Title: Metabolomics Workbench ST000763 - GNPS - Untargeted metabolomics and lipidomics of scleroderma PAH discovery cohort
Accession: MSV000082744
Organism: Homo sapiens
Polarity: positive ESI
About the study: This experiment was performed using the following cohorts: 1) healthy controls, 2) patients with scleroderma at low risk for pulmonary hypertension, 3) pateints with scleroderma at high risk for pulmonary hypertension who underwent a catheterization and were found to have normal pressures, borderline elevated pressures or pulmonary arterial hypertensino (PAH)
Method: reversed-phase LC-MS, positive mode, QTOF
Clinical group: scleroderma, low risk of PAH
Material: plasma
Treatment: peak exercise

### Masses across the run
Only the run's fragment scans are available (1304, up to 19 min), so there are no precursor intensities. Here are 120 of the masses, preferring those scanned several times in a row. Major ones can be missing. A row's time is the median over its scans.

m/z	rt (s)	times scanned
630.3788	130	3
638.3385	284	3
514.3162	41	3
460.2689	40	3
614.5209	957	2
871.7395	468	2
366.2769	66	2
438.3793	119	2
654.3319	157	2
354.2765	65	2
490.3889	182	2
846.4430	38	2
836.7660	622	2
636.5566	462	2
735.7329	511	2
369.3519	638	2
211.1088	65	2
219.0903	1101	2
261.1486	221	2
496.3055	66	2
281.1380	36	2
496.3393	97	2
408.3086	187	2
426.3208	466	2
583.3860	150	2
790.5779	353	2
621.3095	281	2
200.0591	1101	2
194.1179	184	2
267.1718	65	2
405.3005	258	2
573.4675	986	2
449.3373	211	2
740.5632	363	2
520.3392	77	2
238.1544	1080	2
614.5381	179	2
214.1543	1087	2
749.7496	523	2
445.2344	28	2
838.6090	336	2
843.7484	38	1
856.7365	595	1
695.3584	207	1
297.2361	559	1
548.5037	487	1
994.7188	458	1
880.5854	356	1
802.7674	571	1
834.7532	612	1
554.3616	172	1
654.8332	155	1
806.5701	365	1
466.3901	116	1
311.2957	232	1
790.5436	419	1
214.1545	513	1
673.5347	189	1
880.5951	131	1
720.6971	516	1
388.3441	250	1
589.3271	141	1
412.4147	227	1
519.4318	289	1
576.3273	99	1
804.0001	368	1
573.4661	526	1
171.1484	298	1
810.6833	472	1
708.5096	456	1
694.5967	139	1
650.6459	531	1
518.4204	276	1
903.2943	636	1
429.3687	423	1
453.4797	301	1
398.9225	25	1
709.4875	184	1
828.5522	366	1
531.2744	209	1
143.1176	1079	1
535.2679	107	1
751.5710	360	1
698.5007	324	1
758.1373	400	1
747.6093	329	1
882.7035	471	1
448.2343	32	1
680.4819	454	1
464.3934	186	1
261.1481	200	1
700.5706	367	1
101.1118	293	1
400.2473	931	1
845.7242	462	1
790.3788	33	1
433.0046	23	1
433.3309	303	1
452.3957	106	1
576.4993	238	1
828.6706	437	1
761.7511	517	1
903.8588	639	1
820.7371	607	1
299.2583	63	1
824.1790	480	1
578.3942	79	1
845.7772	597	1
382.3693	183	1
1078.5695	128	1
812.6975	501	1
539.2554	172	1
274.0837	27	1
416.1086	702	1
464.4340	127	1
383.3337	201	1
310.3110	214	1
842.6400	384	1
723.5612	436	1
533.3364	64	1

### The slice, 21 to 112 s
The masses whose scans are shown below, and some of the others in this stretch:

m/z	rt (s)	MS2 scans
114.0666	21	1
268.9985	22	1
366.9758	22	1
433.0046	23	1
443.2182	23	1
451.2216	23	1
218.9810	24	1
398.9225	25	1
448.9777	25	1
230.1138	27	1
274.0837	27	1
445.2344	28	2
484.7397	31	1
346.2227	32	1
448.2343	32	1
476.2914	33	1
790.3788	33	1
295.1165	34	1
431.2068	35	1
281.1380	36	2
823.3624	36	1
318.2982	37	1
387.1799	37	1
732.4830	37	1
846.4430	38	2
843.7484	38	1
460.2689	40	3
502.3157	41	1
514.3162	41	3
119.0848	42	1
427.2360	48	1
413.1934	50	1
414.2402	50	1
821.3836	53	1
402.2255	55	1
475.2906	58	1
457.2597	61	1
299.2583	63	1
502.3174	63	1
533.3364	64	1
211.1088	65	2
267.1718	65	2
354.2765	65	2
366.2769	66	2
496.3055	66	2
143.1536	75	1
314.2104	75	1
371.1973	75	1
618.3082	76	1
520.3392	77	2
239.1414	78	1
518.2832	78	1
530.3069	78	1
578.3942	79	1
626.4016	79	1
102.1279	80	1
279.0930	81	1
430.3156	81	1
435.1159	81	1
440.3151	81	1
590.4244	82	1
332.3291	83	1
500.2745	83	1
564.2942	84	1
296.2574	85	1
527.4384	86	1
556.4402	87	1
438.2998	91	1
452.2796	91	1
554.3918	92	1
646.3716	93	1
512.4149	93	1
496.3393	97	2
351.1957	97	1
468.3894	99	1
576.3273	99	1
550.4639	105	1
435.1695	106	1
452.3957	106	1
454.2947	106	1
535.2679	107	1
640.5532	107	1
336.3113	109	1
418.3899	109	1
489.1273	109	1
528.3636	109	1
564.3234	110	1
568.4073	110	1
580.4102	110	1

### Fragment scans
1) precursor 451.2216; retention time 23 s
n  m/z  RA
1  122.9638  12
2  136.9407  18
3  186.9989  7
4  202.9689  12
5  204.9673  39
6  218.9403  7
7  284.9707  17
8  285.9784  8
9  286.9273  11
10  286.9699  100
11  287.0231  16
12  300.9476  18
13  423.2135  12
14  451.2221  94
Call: Ion formula probably C25H28N6NaO+. Another ion of the same compound would help confirm this.

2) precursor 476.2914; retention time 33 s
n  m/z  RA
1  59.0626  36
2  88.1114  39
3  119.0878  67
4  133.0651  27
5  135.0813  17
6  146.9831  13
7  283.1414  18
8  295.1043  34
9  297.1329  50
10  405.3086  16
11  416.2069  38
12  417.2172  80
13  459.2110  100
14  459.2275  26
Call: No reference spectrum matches. No confident formula. Precursor loses C3H9N to 417.2172. Fragments with one fitting formula: 135.0813 C9H11O+, 88.1114 C5H14N+.

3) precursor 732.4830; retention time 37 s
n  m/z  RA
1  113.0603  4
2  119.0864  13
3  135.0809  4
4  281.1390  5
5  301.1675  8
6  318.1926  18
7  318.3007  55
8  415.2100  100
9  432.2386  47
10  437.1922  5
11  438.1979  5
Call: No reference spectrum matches. Candidate ion formulas, none certain: C38H71NO10P+, score 0.33. Fragments with one fitting formula: 119.0864 C9H11+.

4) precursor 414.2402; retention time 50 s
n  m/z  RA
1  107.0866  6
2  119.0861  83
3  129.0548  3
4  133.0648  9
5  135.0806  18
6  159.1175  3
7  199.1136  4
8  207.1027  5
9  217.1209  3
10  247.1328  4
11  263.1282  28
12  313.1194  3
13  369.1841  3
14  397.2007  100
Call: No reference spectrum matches. No confident formula. Fragments with one fitting formula: 119.0861 C9H11+, 107.0866 C8H11+.

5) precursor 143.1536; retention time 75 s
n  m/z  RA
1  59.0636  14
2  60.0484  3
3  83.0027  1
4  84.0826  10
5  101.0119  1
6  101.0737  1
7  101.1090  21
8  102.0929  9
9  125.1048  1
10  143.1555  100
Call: Ion formula probably C8H19N2+. A better scan would help confirm this.

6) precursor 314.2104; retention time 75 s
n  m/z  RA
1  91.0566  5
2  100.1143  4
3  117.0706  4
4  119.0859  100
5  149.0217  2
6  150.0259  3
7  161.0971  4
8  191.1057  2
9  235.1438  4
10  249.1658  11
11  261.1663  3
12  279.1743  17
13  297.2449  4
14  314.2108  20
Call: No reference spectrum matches. Candidate ion formulas, none certain: C20H28NO2+, score 0.65. Top candidate: [M+H]+ of C20H27NO2. Under C20H28NO2+: fragment formulas: 279.1743 C20H23O+, 161.0971 C11H13O+, 119.0859 C9H11+. Precursor loses H2O + NH3 to 279.1743.

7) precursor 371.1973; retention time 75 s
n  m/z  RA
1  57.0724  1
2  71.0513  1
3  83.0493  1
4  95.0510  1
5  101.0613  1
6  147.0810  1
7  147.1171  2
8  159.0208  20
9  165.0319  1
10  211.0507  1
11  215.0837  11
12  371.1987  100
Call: Likely metal adduct ion. Confidence 0.51.

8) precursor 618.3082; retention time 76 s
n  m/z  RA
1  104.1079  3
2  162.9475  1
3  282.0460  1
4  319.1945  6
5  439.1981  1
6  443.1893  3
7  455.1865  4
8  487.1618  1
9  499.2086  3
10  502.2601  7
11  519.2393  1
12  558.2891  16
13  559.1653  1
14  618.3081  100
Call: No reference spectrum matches. No confident formula. Precursor loses C2H4O2 to 558.2891. Fragments with one fitting formula: 104.1079 C5H14NO+. Possible markers: 104.1079 (choline).

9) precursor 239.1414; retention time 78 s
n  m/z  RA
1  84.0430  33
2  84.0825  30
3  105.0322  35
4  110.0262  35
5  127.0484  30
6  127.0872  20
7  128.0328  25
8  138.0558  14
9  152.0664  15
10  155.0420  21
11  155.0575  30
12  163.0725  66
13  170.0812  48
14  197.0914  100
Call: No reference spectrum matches. No confident formula. Fragments with one fitting formula: 138.0558 C7H8NO2+, 127.0872 C6H11N2O+.

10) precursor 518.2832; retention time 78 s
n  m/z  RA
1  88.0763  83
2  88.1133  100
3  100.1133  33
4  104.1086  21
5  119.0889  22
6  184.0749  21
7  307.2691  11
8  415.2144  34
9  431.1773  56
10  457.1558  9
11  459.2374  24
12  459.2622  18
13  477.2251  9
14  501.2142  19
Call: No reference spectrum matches. No confident formula. Fragments with one fitting formula: 100.1133 C6H14N+, 88.0763 C4H10NO+.

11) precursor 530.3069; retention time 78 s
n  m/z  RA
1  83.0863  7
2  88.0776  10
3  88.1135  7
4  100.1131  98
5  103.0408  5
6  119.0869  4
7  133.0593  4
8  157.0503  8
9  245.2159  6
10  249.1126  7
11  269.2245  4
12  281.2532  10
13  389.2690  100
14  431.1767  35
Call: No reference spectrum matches. No confident formula. Fragments with one fitting formula: 100.1131 C6H14N+, 83.0863 C6H11+.

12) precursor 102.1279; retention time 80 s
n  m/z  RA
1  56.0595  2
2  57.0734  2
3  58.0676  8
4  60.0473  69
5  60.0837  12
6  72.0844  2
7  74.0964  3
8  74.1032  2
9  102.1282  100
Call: Ion formula probably C6H16N+.

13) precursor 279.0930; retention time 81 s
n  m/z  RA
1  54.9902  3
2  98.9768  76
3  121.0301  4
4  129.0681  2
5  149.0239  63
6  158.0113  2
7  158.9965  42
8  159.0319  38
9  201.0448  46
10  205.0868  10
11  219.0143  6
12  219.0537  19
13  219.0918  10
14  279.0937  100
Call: Composition C18H16OP+; not identified further. Some main peaks are unassigned, so the spectrum may be mixed.

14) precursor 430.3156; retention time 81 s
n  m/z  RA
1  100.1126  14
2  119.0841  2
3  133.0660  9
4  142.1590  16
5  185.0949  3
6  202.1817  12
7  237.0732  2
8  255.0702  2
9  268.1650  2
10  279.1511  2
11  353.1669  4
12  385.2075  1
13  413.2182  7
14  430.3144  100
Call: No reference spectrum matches. Candidate ion formulas, none certain: C23H44NO6+, score 0.41. Fragments with one fitting formula: 142.1590 C9H20N+, 100.1126 C6H14N+.

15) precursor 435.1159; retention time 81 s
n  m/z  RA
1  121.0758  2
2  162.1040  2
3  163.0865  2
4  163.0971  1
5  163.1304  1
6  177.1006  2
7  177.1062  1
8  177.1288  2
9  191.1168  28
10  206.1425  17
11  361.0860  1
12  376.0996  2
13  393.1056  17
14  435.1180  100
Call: Likely CCN(CC)c1ccc(N=Nc2c(Cl)cc([N+](=O)[O-])cc2[N+](=O)[O-])c(NC(C)=O)c1 (C18H19ClN6O5, [M+H]+). Confidence 0.77.
Peaks:
  121.0758 C7H9N2+
  163.0865 C9H11N2O+
  177.1288 C12H17O+
  206.1425 C12H18N2O+•
  393.1056 C16H18ClN6O4+
  435.1180 precursor
Chance of each structure for C18H19ClN6O5 [M+H]+:
  CCN(CC)c1ccc(N=Nc2c(Cl)cc([N+](=O)[O-])cc2[N+](=O)[O-])c(NC(C)=O)c1 (0.77)
  not listed (0.23)

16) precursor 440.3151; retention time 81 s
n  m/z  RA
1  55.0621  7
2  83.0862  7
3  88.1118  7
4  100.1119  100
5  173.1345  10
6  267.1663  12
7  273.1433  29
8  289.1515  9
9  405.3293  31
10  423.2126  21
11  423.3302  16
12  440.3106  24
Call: Ion formula probably C28H42NO3+. A better scan would help confirm this.

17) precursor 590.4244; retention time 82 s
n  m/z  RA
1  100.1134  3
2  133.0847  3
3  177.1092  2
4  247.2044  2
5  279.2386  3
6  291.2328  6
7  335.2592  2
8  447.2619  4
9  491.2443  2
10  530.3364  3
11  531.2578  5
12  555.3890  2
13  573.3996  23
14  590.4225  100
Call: Tentatively CCCCCCCCCc1ccc(OCCOCCOCCOCCOCCOCCOCCOCCO)cc1 (C31H56O9, [M+NH4]+). A better scan would help confirm this. Confidence 0.53.
Peaks:
  247.2044 C17H27O+
  291.2328 C19H31O2+
  447.2619 C22H39O9+
  555.3890 C31H55O8+
  573.3996 C31H57O9+
  590.4225 precursor
Chance of each structure for C31H56O9 [M+NH4]+:
  CCCCCCCCCc1ccc(OCCOCCOCCOCCOCCOCCOCCOCCO)cc1 (0.53)
  CCCCC(CCCC)c1ccc(OCCOCCOCCOCCOCCOCCOCCOCCO)cc1 (0.03)
  not listed (0.44)

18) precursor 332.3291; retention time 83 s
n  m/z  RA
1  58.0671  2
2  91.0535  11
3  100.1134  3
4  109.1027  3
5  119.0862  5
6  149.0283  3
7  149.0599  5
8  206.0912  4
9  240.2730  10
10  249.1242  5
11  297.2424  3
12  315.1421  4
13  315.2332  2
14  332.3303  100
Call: Composition C23H42N+; not identified further. A better scan would help confirm this.

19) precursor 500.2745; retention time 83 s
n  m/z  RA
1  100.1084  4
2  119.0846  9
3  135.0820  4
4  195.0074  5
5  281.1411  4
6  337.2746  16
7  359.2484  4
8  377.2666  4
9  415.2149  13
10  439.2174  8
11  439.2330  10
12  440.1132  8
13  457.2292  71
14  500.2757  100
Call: Composition C23H44NNaO7P+; not identified further. A better scan would help confirm this.

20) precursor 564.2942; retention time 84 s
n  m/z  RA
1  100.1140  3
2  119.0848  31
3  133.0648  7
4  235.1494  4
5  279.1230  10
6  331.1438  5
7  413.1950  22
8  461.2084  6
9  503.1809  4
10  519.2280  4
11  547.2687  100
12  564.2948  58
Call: Ion formula probably C33H42NO7+. Confidence 0.57.
Peaks:
  119.0848 C9H11+
  133.0648 C9H9O+
  235.1494 C18H19+
  279.1230 C15H19O5+
  413.1950 C24H29O6+
  547.2687 C33H39O7+
  564.2948 precursor

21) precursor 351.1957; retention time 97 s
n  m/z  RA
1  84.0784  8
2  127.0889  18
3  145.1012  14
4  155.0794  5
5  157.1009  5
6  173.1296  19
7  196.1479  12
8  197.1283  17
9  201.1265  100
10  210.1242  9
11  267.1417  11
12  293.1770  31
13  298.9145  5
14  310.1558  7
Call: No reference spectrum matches. No confident formula. Fragments with one fitting formula: 157.1009 C12H13+, 145.1012 C11H13+.

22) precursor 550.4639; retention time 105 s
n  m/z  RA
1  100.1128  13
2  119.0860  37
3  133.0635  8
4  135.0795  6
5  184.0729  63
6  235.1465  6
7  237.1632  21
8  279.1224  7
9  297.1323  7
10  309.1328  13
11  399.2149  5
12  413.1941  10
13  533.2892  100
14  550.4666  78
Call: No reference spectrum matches. No confident formula. Fragments with one fitting formula: 119.0860 C9H11+, 100.1128 C6H14N+.

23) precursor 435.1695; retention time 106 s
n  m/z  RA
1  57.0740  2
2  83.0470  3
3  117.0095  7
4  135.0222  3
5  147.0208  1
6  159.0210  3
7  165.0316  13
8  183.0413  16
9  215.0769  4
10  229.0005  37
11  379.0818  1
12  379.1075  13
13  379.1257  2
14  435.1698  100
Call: C19H33O7P2+; most likely C19H32O7P2 as [M+H]+. No structure assigned.

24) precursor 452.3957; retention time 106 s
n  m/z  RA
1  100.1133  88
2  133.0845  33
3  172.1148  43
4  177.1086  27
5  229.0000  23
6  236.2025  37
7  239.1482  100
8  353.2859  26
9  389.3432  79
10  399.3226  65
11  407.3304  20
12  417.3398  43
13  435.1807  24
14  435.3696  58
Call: Ion formula probably C24H54NO6+.

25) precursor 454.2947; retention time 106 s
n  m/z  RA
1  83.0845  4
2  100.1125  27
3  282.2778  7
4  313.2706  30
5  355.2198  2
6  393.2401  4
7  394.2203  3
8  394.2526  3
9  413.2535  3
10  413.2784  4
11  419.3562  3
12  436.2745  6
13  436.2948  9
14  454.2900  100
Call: Ion formula probably C21H45NO7P+.

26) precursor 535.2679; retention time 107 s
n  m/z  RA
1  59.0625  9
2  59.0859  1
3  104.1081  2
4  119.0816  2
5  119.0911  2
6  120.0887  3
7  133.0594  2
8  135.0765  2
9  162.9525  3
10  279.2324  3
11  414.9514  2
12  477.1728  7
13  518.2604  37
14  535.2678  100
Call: Ion formula probably C30H40NaO7+. A better scan would help confirm this.

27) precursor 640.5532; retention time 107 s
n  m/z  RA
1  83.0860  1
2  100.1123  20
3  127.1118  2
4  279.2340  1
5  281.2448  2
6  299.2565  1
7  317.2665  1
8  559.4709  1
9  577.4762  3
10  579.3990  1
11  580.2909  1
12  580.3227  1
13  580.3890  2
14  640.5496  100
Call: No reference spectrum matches. No confident formula. Fragments with one fitting formula: 100.1123 C6H14N+, 83.0860 C6H11+.

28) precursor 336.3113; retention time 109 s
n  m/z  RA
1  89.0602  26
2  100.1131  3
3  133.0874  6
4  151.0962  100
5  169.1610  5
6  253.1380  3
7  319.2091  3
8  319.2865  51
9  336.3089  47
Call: Likely Triethylene Glycol Monododecyl Ether, CCCCCCCCCCCCOCCOCCOCCO or a close isomer (C18H38O4, [M+NH4]+). Confidence 0.80.
Peaks:
  151.0962 C6H15O4+
  319.2865 C18H39O4+
  336.3089 precursor

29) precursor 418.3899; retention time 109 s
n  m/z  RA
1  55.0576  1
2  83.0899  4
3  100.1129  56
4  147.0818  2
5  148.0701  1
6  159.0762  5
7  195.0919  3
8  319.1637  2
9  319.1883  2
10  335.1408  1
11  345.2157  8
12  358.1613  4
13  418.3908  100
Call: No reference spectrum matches. Candidate ion formulas, none certain: C24H52NO4+, score 0.12. Fragments with one fitting formula: 159.0762 C6H11N2O3+, 100.1129 C6H14N+.

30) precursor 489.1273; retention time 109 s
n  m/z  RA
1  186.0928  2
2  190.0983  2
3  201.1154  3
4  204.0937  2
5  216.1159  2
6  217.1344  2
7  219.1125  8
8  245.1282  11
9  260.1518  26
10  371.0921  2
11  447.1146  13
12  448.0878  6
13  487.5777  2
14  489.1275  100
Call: Likely C=CCN(CC=C)c1cc(NC(C)=O)c(N=Nc2c(Cl)cc([N+](=O)[O-])cc2[N+](=O)[O-])cc1OC (C21H21ClN6O6, [M+H]+).

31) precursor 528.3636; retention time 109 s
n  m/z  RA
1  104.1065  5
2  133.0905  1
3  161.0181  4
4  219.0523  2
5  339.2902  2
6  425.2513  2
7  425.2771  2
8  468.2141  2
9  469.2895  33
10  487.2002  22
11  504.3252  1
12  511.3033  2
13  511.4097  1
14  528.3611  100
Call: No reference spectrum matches. No confident formula. Precursor loses C3H9N to 469.2895. Fragments with one fitting formula: 104.1065 C5H14NO+. Possible markers: 104.1065 (choline).

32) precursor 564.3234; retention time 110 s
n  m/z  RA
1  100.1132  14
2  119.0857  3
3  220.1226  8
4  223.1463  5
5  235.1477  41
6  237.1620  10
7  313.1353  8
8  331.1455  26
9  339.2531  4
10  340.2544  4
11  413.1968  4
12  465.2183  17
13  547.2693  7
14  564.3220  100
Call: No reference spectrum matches. No confident formula. Fragments with one fitting formula: 119.0857 C9H11+, 100.1132 C6H14N+.

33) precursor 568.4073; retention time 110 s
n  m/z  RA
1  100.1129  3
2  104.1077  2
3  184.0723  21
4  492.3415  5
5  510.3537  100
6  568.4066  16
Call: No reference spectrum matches. No confident formula.

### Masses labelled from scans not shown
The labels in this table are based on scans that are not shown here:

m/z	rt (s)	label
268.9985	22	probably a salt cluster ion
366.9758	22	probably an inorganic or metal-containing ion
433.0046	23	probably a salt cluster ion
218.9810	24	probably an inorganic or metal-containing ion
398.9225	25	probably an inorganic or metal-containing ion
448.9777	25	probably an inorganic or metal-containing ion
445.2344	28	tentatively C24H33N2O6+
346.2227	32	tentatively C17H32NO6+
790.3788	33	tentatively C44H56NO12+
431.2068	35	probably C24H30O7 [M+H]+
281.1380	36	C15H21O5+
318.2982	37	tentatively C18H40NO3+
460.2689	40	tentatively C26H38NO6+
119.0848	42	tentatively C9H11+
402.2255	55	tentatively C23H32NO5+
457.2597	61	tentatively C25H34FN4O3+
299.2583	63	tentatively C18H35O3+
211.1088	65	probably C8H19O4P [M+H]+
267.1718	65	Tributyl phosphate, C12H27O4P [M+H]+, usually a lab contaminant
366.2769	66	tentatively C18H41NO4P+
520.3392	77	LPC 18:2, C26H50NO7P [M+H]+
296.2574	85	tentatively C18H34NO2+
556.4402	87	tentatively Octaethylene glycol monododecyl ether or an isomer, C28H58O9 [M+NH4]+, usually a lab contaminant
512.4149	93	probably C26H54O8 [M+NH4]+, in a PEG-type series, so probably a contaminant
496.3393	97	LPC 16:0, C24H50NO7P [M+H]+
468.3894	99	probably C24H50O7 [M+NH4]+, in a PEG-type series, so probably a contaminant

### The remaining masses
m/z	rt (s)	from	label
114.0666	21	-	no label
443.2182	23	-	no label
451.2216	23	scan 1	tentatively C25H28N6NaO+
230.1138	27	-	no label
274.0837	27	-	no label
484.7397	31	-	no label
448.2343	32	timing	probably [M+NH4]+ of the molecule that gives 431.2068 (C24H30O7)
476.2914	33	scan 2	no label
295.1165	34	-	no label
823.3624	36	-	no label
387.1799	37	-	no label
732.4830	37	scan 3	no label
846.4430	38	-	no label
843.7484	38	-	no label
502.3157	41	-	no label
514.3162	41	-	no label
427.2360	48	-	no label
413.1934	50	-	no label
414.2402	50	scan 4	no label
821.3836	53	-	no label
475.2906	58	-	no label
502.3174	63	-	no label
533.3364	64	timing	probably [2M+H]+ of the molecule that gives 267.1718 (Tributyl phosphate), usually a lab contaminant
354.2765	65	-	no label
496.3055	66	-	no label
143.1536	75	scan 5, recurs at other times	tentatively C8H19N2+ (perhaps background, or a peak's tail)
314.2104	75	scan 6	no label
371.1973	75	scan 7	probably a metal adduct ion
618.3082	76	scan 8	no label
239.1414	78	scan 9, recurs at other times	no label (perhaps background, or a peak's tail)
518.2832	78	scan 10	no label
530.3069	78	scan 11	no label
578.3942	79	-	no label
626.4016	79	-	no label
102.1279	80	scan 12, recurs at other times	tentatively C6H16N+ (perhaps background, or a peak's tail)
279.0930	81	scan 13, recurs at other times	probably C18H16OP+ (the spectrum may be mixed) (perhaps background, or a peak's tail)
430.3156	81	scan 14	no label
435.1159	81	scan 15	likely CCN(CC)c1ccc(N=Nc2c(Cl)cc([N+](=O)[O-])cc2[N+](=O)[O-])c(NC(C)=O)c1, C18H19ClN6O5 [M+H]+, usually a lab contaminant
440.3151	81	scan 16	tentatively C28H42NO3+
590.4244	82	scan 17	tentatively CCCCCCCCCc1ccc(OCCOCCOCCOCCOCCOCCOCCOCCO)cc1, C31H56O9 [M+NH4]+, usually a lab contaminant
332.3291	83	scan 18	probably C23H42N+
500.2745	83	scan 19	probably C23H44NNaO7P+
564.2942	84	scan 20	tentatively C33H42NO7+
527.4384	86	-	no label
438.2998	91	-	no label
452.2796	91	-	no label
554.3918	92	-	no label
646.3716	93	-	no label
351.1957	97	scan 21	no label
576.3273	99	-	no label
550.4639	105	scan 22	no label
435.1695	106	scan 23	probably C19H32O7P2 [M+H]+
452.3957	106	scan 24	tentatively C24H54NO6+, in a PEG-type series, so probably a contaminant
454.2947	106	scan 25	tentatively C21H45NO7P+
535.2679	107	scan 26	tentatively C30H40NaO7+
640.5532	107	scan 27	no label
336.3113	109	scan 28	likely Triethylene Glycol Monododecyl Ether or an isomer, C18H38O4 [M+NH4]+, usually a lab contaminant
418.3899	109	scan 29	no label
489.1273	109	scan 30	likely C=CCN(CC=C)c1cc(NC(C)=O)c(N=Nc2c(Cl)cc([N+](=O)[O-])cc2[N+](=O)[O-])cc1OC, C21H21ClN6O6 [M+H]+, usually a lab contaminant
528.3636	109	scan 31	no label
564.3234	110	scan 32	no label
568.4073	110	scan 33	no label
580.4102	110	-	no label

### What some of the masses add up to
- At 35 s, 2 masses probably come from one molecule, C24H30O7: 431.2068 [M+H]+ and 448.2343 [M+NH4]+.
- At 65 s, 2 masses probably come from one molecule, Tributyl phosphate (C12H27O4P), usually a lab contaminant: 267.1718 [M+H]+ and 533.3364 [2M+H]+.